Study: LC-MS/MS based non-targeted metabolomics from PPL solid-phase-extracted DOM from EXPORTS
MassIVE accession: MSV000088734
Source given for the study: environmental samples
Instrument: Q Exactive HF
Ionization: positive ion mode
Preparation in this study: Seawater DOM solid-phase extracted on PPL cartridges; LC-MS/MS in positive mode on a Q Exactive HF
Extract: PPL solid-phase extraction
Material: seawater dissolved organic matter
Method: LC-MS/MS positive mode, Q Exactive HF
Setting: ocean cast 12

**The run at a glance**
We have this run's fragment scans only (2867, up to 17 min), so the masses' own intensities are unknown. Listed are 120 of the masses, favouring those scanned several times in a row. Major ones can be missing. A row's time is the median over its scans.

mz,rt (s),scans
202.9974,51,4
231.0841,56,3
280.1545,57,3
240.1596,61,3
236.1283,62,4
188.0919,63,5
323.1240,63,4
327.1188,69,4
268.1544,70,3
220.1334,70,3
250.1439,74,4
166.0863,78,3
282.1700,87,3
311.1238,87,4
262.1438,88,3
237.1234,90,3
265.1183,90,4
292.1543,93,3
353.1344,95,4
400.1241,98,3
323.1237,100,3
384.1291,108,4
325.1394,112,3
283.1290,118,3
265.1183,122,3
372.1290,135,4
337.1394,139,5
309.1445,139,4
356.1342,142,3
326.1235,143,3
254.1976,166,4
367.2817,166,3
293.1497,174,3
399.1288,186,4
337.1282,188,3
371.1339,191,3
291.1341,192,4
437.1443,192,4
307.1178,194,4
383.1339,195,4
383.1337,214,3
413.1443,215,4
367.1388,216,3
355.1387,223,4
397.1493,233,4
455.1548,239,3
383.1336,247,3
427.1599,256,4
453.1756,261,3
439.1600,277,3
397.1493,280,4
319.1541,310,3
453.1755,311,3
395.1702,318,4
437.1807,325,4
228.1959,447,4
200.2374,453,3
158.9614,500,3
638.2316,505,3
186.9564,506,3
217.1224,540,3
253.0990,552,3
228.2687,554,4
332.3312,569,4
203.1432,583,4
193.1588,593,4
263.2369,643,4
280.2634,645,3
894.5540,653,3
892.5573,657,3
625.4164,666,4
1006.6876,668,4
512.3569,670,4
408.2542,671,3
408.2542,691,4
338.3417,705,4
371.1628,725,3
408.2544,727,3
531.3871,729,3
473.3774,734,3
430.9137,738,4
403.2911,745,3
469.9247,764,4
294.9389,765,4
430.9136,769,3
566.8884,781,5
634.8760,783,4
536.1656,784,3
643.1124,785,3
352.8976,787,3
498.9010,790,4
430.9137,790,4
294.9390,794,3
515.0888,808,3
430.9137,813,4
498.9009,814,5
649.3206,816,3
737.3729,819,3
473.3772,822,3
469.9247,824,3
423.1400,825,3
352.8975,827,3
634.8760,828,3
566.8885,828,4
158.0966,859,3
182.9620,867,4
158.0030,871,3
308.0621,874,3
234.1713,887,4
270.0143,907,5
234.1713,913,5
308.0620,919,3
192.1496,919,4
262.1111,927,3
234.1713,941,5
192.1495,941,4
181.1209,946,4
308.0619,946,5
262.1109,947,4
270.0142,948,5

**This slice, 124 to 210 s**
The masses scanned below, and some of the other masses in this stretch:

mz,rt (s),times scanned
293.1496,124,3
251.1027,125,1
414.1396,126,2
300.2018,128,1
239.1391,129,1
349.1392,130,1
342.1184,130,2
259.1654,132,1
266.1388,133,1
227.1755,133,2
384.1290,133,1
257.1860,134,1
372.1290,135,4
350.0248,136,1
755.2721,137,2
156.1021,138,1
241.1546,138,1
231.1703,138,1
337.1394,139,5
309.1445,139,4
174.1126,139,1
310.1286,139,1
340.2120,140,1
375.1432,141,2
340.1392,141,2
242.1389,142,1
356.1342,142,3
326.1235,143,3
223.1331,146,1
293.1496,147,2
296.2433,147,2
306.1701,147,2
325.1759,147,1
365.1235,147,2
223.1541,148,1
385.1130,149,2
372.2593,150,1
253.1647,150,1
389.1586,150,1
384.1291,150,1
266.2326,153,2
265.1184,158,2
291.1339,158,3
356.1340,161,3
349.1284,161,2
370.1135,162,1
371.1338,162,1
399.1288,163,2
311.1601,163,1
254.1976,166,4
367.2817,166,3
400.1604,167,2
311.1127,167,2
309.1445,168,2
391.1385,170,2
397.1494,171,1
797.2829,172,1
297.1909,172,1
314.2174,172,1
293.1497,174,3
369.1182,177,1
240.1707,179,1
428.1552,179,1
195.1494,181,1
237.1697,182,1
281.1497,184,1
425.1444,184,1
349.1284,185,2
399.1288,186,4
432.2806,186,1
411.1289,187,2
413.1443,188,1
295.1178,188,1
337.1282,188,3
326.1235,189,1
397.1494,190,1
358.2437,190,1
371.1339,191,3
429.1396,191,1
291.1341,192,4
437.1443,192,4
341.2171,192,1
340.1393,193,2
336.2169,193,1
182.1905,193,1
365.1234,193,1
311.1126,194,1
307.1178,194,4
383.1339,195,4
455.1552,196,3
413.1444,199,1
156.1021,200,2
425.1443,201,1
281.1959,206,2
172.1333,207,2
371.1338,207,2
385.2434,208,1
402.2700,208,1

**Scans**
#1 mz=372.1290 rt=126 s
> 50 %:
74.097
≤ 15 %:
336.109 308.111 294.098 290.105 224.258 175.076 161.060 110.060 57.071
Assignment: Tentative composition C16H22NO9+. Confidence 0.83.
Peaks: 57.071: C4H9+; 74.097: C4H12N+; 110.060: C6H8NO+; 161.060: C10H9O2+; 175.076: C11H11O2+; 294.098: C14H16NO6+ (loss of C2H6O3); 336.109: C16H18NO7+ (loss of 2 H2O)

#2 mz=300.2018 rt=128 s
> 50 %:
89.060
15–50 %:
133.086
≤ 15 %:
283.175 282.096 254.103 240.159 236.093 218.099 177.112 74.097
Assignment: [M+NH4]+ of C12H26O7: Hexaethylene glycol, OCCOCCOCCOCCOCCOCCO. Confidence 0.90. Class: Organooxygen compounds.
Chance of each structure for C12H26O7 [M+NH4]+: Hexaethylene glycol, OCCOCCOCCOCCOCCOCCO 0.90; not listed 0.10
Peaks: 89.060: C4H9O2+ (*CCOCCO); 133.086: C6H13O3+ (*CCOCCOCCO); 283.175: C12H27O7+ (loss of NH3)

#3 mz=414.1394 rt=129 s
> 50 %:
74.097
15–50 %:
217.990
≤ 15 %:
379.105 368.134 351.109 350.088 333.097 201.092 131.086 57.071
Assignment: Formula C19H22ClF2N3O3 ([M+H]+), rings plus double bonds: 9. No structure assigned.
Peaks: 57.071: C4H9+; 74.097: C4H12N+; 131.086: C10H11+; 201.092: C13H13O2+; 217.990: C7H4ClFN2O3+•; 333.097: C18H16ClF2N2+; 350.088: C17H15ClF2N3O+; 351.109: C18H18ClF2N2O+ (loss of CH5NO2); 368.134: C18H21ClF2N3O+ (loss of CH2O2)

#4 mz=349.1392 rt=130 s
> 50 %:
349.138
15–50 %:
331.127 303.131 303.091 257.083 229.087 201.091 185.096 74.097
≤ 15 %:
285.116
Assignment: Formula: undetermined. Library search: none.

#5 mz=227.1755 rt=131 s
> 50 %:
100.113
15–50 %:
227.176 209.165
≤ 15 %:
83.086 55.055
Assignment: Composition C12H23N2O2+; not identified further. Confidence 1.00.
Peaks: 55.055: C4H7+; 83.086: C6H11+; 100.113: C6H14N+; 209.165: C12H21N2O+ (loss of H2O); 227.176: precursor

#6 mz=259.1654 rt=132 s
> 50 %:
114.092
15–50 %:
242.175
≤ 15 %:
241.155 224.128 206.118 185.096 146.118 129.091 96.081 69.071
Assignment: Ion C12H23N2O4+, likely [M+H]+ of C12H22N2O4; structure open. Confidence 0.94. Class: Fatty Acyls.
Peaks: 69.071: C5H9+; 96.081: C6H10N+; 114.092: C6H12NO+; 129.091: C7H13O2+; 146.118: C7H16NO2+; 224.128: C12H18NO3+ (loss of H2O + NH3); 241.155: C12H21N2O3+ (loss of H2O)

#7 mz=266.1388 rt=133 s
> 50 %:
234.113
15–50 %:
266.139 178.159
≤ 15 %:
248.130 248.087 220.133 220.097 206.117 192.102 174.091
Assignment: Composition C14H20NO4+; not identified further. Confidence 1.00.
Peaks: 178.159: C12H20N+ (loss of C2O4); 192.102: C11H14NO2+ (loss of C3H6O2); 206.117: C12H16NO2+ (loss of C2H4O2); 220.097: C12H14NO3+ (loss of C2H6O); 220.133: C13H18NO2+ (loss of CH2O2); 234.113: C13H16NO3+ (loss of CH4O); 266.139: precursor

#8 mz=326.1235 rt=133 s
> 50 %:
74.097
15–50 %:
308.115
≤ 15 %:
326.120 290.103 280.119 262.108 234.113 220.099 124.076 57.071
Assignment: Ion C15H20NO7+, likely [M+H]+ of C15H19NO7; structure open. Confidence 0.91.
Peaks: 57.071: C4H9+; 74.097: C4H12N+; 124.076: C7H10NO+; 234.113: C13H16NO3+ (loss of C2H4O4); 262.108: C14H16NO4+ (loss of CH2O2 + H2O); 280.119: C14H18NO5+ (loss of CH2O2); 290.103: C15H16NO5+ (loss of 2 H2O); 308.115: C15H18NO6+ (loss of H2O)

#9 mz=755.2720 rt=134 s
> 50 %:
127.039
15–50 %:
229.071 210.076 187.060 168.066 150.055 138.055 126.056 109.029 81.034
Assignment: Tentative composition C30H47N2O20+. Confidence 0.55.
Peaks: 81.034: C5H5O+; 109.029: C6H5O2+; 126.056: C6H8NO2+; 127.039: C6H7O3+; 138.055: C7H8NO2+; 150.055: C8H8NO2+; 168.066: C8H10NO3+; 187.060: C8H11O5+; 210.076: C10H12NO4+; 229.071: C10H13O6+

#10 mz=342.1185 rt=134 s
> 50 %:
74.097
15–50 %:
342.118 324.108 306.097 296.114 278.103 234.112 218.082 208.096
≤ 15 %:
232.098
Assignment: Ion C15H20NO8+, likely [M+H]+ of C15H19NO8; structure open. Confidence 0.91.
Peaks: 74.097: C4H12N+; 218.082: C12H12NO3+; 232.098: C13H14NO3+; 278.103: C14H16NO5+ (loss of CH2O2 + H2O); 296.114: C14H18NO6+ (loss of CH2O2); 324.108: C15H18NO7+ (loss of H2O); 342.118: precursor

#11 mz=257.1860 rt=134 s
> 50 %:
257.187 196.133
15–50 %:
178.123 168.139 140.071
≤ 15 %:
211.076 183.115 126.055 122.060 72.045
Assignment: Ion C13H25N2O3+, likely [M+H]+ of C13H24N2O3; structure open. Confidence 0.84.
Peaks: 72.045: C3H6NO+; 122.060: C7H8NO+; 126.055: C6H8NO2+; 140.071: C7H10NO2+; 168.139: C10H18NO+ (loss of C3H7NO2); 178.123: C11H16NO+; 196.133: C11H18NO2+ (loss of C2H7NO); 257.187: precursor

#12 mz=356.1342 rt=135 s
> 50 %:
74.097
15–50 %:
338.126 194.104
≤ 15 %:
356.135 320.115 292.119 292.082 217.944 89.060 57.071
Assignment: Composition C16H22NO8+; not identified further. Confidence 0.94.
Peaks: 57.071: C4H9+; 74.097: C4H12N+; 89.060: C4H9O2+; 194.104: C7H16NO5+; 292.082: C14H14NO6+; 292.119: C15H18NO5+ (loss of CH2O2 + H2O); 356.135: precursor

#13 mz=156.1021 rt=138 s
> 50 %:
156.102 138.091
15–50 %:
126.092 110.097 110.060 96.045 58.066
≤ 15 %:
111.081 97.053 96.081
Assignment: Composition C8H14NO2+; not identified further. Confidence 1.00.
Peaks: 58.066: C3H8N+ (loss of C5H6O2); 96.045: C5H6NO+ (loss of C3H8O); 96.081: C6H10N+ (loss of C2H4O2); 110.060: C6H8NO+ (loss of C2H6O); 110.097: C7H12N+ (loss of CH2O2); 111.081: C7H11O+ (loss of CH3NO); 126.092: C7H12NO+ (loss of CH2O); 138.091: C8H12NO+ (loss of H2O); 156.102: precursor

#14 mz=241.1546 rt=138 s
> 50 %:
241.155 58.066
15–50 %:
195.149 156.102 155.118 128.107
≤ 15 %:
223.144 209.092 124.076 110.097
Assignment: Composition C12H21N2O3+; not identified further. Confidence 0.99.
Peaks: 58.066: C3H8N+; 128.107: C7H14NO+; 155.118: C8H15N2O+ (loss of C4H6O2); 156.102: C8H14NO2+ (loss of C4H7NO); 195.149: C11H19N2O+ (loss of CH2O2); 241.155: precursor

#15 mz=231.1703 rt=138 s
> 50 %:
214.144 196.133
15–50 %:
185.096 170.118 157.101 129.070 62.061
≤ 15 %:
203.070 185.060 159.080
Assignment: Ion C11H23N2O3+, likely [M+H]+ of C11H22N2O3; structure open. Confidence 0.94.
Chance of each structure for C11H22N2O3 [M+H]+: N'-(2-hydroxyethyl)nonanediamide, NC(=O)CCCCCCCC(=O)NCCO 0.50; not listed 0.50
Peaks: 62.061: C2H8NO+; 170.118: C9H16NO2+ (loss of C2H7NO); 196.133: C11H18NO2+ (loss of H2O + NH3); 214.144: C11H20NO3+ (loss of NH3)

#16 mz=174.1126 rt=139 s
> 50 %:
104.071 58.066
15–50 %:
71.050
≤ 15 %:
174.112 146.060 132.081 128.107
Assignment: Ion C8H16NO3+, likely [M+H]+ of C8H15NO3; structure open. Confidence 0.99.
Peaks: 58.066: C3H8N+; 71.050: C4H7O+; 104.071: C4H10NO2+ (loss of C4H6O); 128.107: C7H14NO+ (loss of CH2O2); 174.112: precursor

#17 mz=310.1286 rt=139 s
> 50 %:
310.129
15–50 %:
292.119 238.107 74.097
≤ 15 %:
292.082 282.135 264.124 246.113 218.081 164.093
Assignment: Composition C15H20NO6+; not identified further. Confidence 0.99.
Peaks: 74.097: C4H12N+; 164.093: C6H14NO4+; 218.081: C12H12NO3+ (loss of C3H8O3); 246.113: C14H16NO3+ (loss of CH2O2 + H2O); 264.124: C14H18NO4+ (loss of CH2O2); 282.135: C14H20NO5+ (loss of CO); 292.119: C15H18NO5+ (loss of H2O); 310.129: precursor

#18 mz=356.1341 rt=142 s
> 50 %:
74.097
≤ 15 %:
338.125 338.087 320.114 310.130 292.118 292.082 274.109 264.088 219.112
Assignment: Composition C16H22NO8+; not identified further. Confidence 0.94.
Peaks: 74.097: C4H12N+; 264.088: C13H14NO5+ (loss of C3H8O3); 274.109: C15H16NO4+; 292.082: C14H14NO6+; 292.118: C15H18NO5+ (loss of CH2O2 + H2O); 310.130: C15H20NO6+ (loss of CH2O2); 320.114: C16H18NO6+ (loss of 2 H2O)

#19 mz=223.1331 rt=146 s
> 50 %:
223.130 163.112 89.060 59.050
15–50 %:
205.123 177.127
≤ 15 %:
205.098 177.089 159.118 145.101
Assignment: Mass differences fit H2O to 205.123, C2H4O2 to 163.112. Low-mass fragments fit 163.112 C11H15O+, 159.118 C12H15+, 145.101 C11H13+, 89.060 C4H9O2+. Formula: undetermined. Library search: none.

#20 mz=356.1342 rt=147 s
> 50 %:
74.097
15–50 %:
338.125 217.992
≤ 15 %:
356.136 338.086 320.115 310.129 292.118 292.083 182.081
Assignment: Composition C16H22NO8+; not identified further. Confidence 0.94.
Peaks: 74.097: C4H12N+; 182.081: C9H12NO3+; 292.083: C14H14NO6+; 292.118: C15H18NO5+ (loss of CH2O2 + H2O); 310.129: C15H20NO6+ (loss of CH2O2); 338.125: C16H20NO7+ (loss of H2O); 356.136: precursor

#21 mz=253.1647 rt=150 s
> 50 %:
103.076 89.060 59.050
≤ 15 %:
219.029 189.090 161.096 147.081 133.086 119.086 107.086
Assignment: Likely 2,5,8,11,14-Pentaoxahexadecan-16-ol, COCCOCCOCCOCCOCCO (C11H24O6, [M+H]+). Confidence 0.87.
Chance of each structure for C11H24O6 [M+H]+: 2,5,8,11,14-Pentaoxahexadecan-16-ol, COCCOCCOCCOCCOCCO 0.87; not listed 0.13
Peaks: 59.050: C3H7O+; 89.060: C4H9O2+; 103.076: C5H11O2+ (*CCOCCOC); 107.086: C8H11+; 119.086: C9H11+; 133.086: C6H13O3+

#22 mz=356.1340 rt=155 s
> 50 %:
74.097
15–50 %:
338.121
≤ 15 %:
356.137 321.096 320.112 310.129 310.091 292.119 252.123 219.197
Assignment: Composition C16H22NO8+; not identified further. Confidence 0.98.
Peaks: 74.097: C4H12N+; 292.119: C15H18NO5+ (loss of CH2O2 + H2O); 310.129: C15H20NO6+ (loss of CH2O2); 356.137: precursor

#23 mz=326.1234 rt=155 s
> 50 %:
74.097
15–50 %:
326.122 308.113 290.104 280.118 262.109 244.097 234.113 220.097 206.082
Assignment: Ion C15H20NO7+, likely [M+H]+ of C15H19NO7; structure open. Confidence 0.87.
Peaks: 74.097: C4H12N+; 206.082: C11H12NO3+; 220.097: C12H14NO3+; 234.113: C13H16NO3+ (loss of C2H4O4); 244.097: C14H14NO3+; 262.109: C14H16NO4+ (loss of CH2O2 + H2O); 280.118: C14H18NO5+ (loss of CH2O2); 290.104: C15H16NO5+ (loss of 2 H2O); 308.113: C15H18NO6+ (loss of H2O); 326.122: precursor

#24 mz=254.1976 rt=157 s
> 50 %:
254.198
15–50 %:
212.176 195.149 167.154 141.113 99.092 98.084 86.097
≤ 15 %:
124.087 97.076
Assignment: Tentative composition C12H24N5O+. Confidence 0.59.
Peaks: 86.097: C5H12N+; 97.076: C5H9N2+; 99.092: C5H11N2+; 124.087: C6H10N3+; 141.113: C6H13N4+; 167.154: C10H19N2+ (loss of C2H5N3O); 195.149: C11H19N2O+ (loss of CH5N3); 212.176: C11H22N3O+ (loss of CH2N2); 254.198: precursor

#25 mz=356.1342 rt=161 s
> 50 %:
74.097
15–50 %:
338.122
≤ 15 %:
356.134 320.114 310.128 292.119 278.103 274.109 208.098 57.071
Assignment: Composition C16H22NO8+; not identified further. Confidence 0.98.
Peaks: 57.071: C4H9+; 74.097: C4H12N+; 208.098: C11H14NO3+; 274.109: C15H16NO4+; 278.103: C14H16NO5+ (loss of C2H6O3); 292.119: C15H18NO5+ (loss of CH2O2 + H2O); 320.114: C16H18NO6+ (loss of 2 H2O); 356.134: precursor

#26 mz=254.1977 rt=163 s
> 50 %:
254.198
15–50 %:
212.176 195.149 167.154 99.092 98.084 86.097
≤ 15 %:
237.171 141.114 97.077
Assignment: Tentative composition C12H24N5O+. Confidence 0.59.
Peaks: 86.097: C5H12N+; 97.077: C5H9N2+; 99.092: C5H11N2+; 141.114: C6H13N4+; 167.154: C10H19N2+ (loss of C2H5N3O); 195.149: C11H19N2O+ (loss of CH5N3); 212.176: C11H22N3O+ (loss of CH2N2); 237.171: C12H21N4O+ (loss of NH3); 254.198: precursor

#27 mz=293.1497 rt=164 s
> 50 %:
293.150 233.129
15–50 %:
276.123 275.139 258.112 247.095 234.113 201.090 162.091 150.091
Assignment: Composition C15H21N2O4+; not identified further. Confidence 0.98.
Chance of each structure for C15H20N2O4 [M+H]+: Bripiodionen, CC(C)C1OC(=C2C(=O)C(CC(N)=O)N=C2O)C=CC1C 0.11; Epiderstatin, CC1CC(C)C(O)=NC1=CC(=O)CC1CC(=O)N=C(O)C1 0.11; not listed 0.78
Peaks: 150.091: C9H12NO+; 162.091: C10H12NO+; 233.129: C13H17N2O2+ (loss of C2H4O2); 234.113: C13H16NO3+ (loss of C2H5NO); 276.123: C15H18NO4+ (loss of NH3); 293.150: precursor

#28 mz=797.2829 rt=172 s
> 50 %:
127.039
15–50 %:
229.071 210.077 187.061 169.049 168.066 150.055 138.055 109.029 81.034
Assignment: Tentative composition C32H49N2O21+. Confidence 0.55.
Peaks: 81.034: C5H5O+; 109.029: C6H5O2+; 127.039: C6H7O3+; 138.055: C7H8NO2+; 150.055: C8H8NO2+; 168.066: C8H10NO3+; 169.049: C8H9O4+; 187.061: C8H11O5+; 210.077: C10H12NO4+; 229.071: C10H13O6+

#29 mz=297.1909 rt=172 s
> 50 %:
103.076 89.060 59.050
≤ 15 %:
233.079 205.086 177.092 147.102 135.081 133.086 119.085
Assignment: Ion C13H29O7+, likely [M+H]+ of C13H28O7; structure open. Confidence 1.00. Class: Organooxygen compounds.
Chance of each structure for C13H28O7 [M+H]+: hexaethylene glycol monomethyl ether, COCCOCCOCCOCCOCCOCCO 0.50; not listed 0.50
Peaks: 59.050: C3H7O+; 89.060: C4H9O2+; 103.076: C5H11O2+; 133.086: C6H13O3+; 147.102: C7H15O3+

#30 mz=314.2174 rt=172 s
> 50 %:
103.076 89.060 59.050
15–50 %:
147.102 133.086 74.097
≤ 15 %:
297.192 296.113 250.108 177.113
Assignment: Comes out with scan 29, and the two masses fit one molecule, C13H28O7, as [M+H]+ there and [M+NH4]+ here. So this ion is probably C13H32NO7+.
Peaks: 59.050: C3H7O+; 89.060: C4H9O2+; 103.076: C5H11O2+; 133.086: C6H13O3+; 147.102: C7H15O3+; 297.192: C13H29O7+ (loss of NH3)

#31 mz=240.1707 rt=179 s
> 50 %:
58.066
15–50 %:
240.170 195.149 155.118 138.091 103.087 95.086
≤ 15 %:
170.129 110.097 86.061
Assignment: Composition C12H22N3O2+; not identified further. Confidence 0.94.
Peaks: 58.066: C3H8N+; 86.061: C4H8NO+; 95.086: C7H11+; 103.087: C4H11N2O+; 110.097: C7H12N+; 138.091: C8H12NO+; 155.118: C8H15N2O+ (loss of C4H7NO); 170.129: C8H16N3O+ (loss of C4H6O); 195.149: C11H19N2O+ (loss of CH3NO); 240.170: precursor

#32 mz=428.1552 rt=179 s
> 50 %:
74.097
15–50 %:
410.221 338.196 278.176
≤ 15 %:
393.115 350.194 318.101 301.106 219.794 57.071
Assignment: Composition C19H26NO10+; not identified further. This ion alone may not settle the call. Confidence 0.93.
Peaks: 57.071: C4H9+; 278.176: C16H24NO3+

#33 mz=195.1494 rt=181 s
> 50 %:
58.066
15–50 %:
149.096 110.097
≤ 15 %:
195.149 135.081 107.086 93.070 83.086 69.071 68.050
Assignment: Composition C11H19N2O+; not identified further. Confidence 1.00.
Peaks: 58.066: C3H8N+; 83.086: C6H11+; 93.070: C7H9+; 110.097: C7H12N+ (loss of C4H7NO); 135.081: C9H11O+ (loss of C2H8N2); 149.096: C10H13O+ (loss of CH6N2); 195.149: precursor

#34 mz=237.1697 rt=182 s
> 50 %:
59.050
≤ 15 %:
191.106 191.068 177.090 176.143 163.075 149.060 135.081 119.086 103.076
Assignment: Ion C11H25O5+, likely [M+H]+ of C11H24O5; structure open. Confidence 0.93.
Peaks: 59.050: C3H7O+; 103.076: C5H11O2+; 119.086: C9H11+; 135.081: C9H11O+

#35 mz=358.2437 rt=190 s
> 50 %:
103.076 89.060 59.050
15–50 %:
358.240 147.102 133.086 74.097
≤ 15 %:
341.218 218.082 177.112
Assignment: Composition C15H36NO8+; not identified further. Confidence 1.00. Class: Organooxygen compounds.
Peaks: 59.050: C3H7O+; 89.060: C4H9O2+; 103.076: C5H11O2+; 133.086: C6H13O3+; 147.102: C7H15O3+; 177.112: C8H17O4+; 341.218: C15H33O8+ (loss of NH3)

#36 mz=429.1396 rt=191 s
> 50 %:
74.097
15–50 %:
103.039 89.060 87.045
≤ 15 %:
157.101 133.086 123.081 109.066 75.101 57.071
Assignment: Tentative composition C19H25O11+. This ion alone may not settle the call. Confidence 0.82.
Peaks: 57.071: C4H9+; 87.045: C4H7O2+; 89.060: C4H9O2+; 103.039: C4H7O3+; 109.066: C7H9O+; 123.081: C8H11O+; 133.086: C6H13O3+; 157.101: C12H13+

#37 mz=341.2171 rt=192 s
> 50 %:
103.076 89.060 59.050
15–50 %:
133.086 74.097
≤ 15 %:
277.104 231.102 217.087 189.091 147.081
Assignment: Ion C15H33O8+, likely [M+H]+ of C15H32O8; structure open. Confidence 0.97. Class: Organooxygen compounds.
Chance of each structure for C15H32O8 [M+H]+: COCCOCCOCCOCCOCCOCCOCCO 0.50; not listed 0.50
Peaks: 59.050: C3H7O+; 89.060: C4H9O2+; 103.076: C5H11O2+; 133.086: C6H13O3+; 147.081: C10H11O+

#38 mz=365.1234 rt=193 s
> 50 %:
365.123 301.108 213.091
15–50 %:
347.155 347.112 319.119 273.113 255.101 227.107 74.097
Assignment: Composition C18H21O8+; not identified further. Confidence 1.00.
Peaks: 213.091: C14H13O2+; 227.107: C15H15O2+; 255.101: C16H15O3+; 273.113: C16H17O4+ (loss of C2H4O4); 301.108: C17H17O5+ (loss of CH2O2 + H2O); 319.119: C17H19O6+ (loss of CH2O2); 365.123: precursor

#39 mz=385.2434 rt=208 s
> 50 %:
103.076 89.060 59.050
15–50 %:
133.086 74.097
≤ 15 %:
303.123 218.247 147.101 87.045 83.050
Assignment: [M+H]+ of C17H36O9; best candidate, uncertain: COCCOCCOCCOCCOCCOCCOCCOCCO. Confidence 0.69. Class: Organooxygen compounds.
Chance of each structure for C17H36O9 [M+H]+: COCCOCCOCCOCCOCCOCCOCCOCCO 0.69; not listed 0.31
Peaks: 59.050: C3H7O+; 89.060: C4H9O2+; 103.076: C5H11O2+; 133.086: C6H13O3+; 147.101: C7H15O3+

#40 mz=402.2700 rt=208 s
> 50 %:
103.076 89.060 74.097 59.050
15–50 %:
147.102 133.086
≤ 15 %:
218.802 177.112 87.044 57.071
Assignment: Comes out with scan 39, and together they fit one molecule, C17H36O9, as [M+H]+ there and [M+NH4]+ here. That would make the ion C17H40NO9+.
Peaks: 59.050: C3H7O+; 87.044: C4H7O2+; 89.060: C4H9O2+; 103.076: C5H11O2+; 133.086: C6H13O3+; 147.102: C7H15O3+; 177.112: C8H17O4+

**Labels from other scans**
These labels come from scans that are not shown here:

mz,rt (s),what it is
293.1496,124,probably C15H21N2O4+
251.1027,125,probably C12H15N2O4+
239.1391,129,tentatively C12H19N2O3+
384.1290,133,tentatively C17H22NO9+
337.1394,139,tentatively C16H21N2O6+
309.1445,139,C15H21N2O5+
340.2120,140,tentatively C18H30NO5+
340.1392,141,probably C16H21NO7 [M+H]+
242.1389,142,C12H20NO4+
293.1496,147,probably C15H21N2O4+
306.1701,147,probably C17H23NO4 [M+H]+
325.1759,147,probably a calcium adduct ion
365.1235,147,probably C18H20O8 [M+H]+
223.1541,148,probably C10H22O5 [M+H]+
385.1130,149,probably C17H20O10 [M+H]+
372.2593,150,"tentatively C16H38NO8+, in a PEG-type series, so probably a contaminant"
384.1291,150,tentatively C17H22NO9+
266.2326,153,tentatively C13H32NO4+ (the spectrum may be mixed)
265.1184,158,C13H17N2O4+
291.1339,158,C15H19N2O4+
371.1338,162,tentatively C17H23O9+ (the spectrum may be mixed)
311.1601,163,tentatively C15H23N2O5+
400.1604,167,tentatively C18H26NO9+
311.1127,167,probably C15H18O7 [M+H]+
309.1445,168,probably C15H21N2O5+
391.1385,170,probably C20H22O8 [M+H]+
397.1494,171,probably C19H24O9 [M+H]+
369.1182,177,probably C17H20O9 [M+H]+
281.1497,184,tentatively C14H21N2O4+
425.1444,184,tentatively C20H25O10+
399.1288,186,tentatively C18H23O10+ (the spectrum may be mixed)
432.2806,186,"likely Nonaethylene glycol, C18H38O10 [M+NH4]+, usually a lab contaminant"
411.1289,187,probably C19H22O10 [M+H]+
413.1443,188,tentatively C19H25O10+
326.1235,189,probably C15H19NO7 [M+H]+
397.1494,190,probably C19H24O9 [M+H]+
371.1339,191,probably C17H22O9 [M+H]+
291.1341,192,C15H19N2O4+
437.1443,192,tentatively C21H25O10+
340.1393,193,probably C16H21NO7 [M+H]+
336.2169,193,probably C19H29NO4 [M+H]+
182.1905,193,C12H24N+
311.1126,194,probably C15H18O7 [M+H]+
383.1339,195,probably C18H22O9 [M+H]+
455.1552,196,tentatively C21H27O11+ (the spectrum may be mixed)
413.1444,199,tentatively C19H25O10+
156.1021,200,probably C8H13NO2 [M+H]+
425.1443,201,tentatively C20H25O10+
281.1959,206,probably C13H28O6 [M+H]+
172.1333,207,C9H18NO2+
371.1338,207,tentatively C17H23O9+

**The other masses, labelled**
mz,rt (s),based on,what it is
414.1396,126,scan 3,probably C19H22ClF2N3O3 [M+H]+
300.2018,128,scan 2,"Hexaethylene glycol, C12H26O7 [M+NH4]+, usually a lab contaminant"
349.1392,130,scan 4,unassigned
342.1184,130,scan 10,probably C15H19NO8 [M+H]+
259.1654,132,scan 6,probably C12H22N2O4 [M+H]+
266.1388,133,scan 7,C14H20NO4+
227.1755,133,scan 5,C12H23N2O2+
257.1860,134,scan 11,probably C13H24N2O3 [M+H]+
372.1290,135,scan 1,tentatively C16H22NO9+
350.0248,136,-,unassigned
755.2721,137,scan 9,tentatively C30H47N2O20+
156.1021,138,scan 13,C8H14NO2+
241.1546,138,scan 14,C12H21N2O3+
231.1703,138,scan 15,probably C11H22N2O3 [M+H]+
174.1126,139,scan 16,probably C8H15NO3 [M+H]+
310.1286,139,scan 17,C15H20NO6+
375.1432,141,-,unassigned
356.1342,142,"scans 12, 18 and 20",C16H22NO8+
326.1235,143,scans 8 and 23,probably C15H19NO7 [M+H]+
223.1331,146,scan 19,unassigned
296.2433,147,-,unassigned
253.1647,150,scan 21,"likely 2,5,8,11,14-Pentaoxahexadecan-16-ol, C11H24O6 [M+H]+, usually a lab contaminant"
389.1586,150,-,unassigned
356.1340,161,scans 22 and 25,C16H22NO8+
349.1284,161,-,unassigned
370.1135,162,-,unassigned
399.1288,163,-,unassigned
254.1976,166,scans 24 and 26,tentatively C12H24N5O+
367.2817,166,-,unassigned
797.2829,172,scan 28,tentatively C32H49N2O21+
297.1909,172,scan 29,"probably C13H28O7 [M+H]+, in a PEG-type series, so probably a contaminant"
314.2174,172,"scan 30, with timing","probably [M+NH4]+ of the molecule that gives 297.1909 (C13H28O7), in a PEG-type series, so probably a contaminant"
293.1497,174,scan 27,C15H21N2O4+
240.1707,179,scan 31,C12H22N3O2+
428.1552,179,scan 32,probably C19H26NO10+
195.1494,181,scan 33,C11H19N2O+
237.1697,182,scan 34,probably C11H24O5 [M+H]+
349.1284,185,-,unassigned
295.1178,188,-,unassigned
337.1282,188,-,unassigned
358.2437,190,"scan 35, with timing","probably [M+NH4]+ of the molecule that gives 341.2171 (C15H32O8), in a PEG-type series, so probably a contaminant"
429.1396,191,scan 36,tentatively C19H25O11+
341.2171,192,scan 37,"probably C15H32O8 [M+H]+, in a PEG-type series, so probably a contaminant"
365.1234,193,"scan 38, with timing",probably [M+H-H2O]+ of the molecule that gives 383.1339 (C18H22O9)
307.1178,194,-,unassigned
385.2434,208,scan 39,"tentatively COCCOCCOCCOCCOCCOCCOCCOCCO, C17H36O9 [M+H]+, usually a lab contaminant"
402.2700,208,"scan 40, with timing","probably [M+NH4]+ of the molecule that gives 385.2434 (tentatively COCCOCCOCCOCCOCCOCCOCCOCCO), usually a lab contaminant"

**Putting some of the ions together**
- At 172 s, 2 masses probably come from one molecule, C13H28O7, in a PEG-type series, so probably a contaminant: 297.1909 [M+H]+ and 314.2174 [M+NH4]+.
- At 192 s, 2 masses probably come from one molecule, C15H32O8, in a PEG-type series, so probably a contaminant: 341.2171 [M+H]+ and 358.2437 [M+NH4]+.
- At 195 s, 2 masses probably come from one molecule, C18H22O9: 383.1339 [M+H]+ and 365.1234 [M+H-H2O]+.
- At 208 s, 2 masses probably come from one molecule, tentatively COCCOCCOCCOCCOCCOCCOCCOCCO (C17H36O9), usually a lab contaminant: 385.2434 [M+H]+ and 402.2700 [M+NH4]+.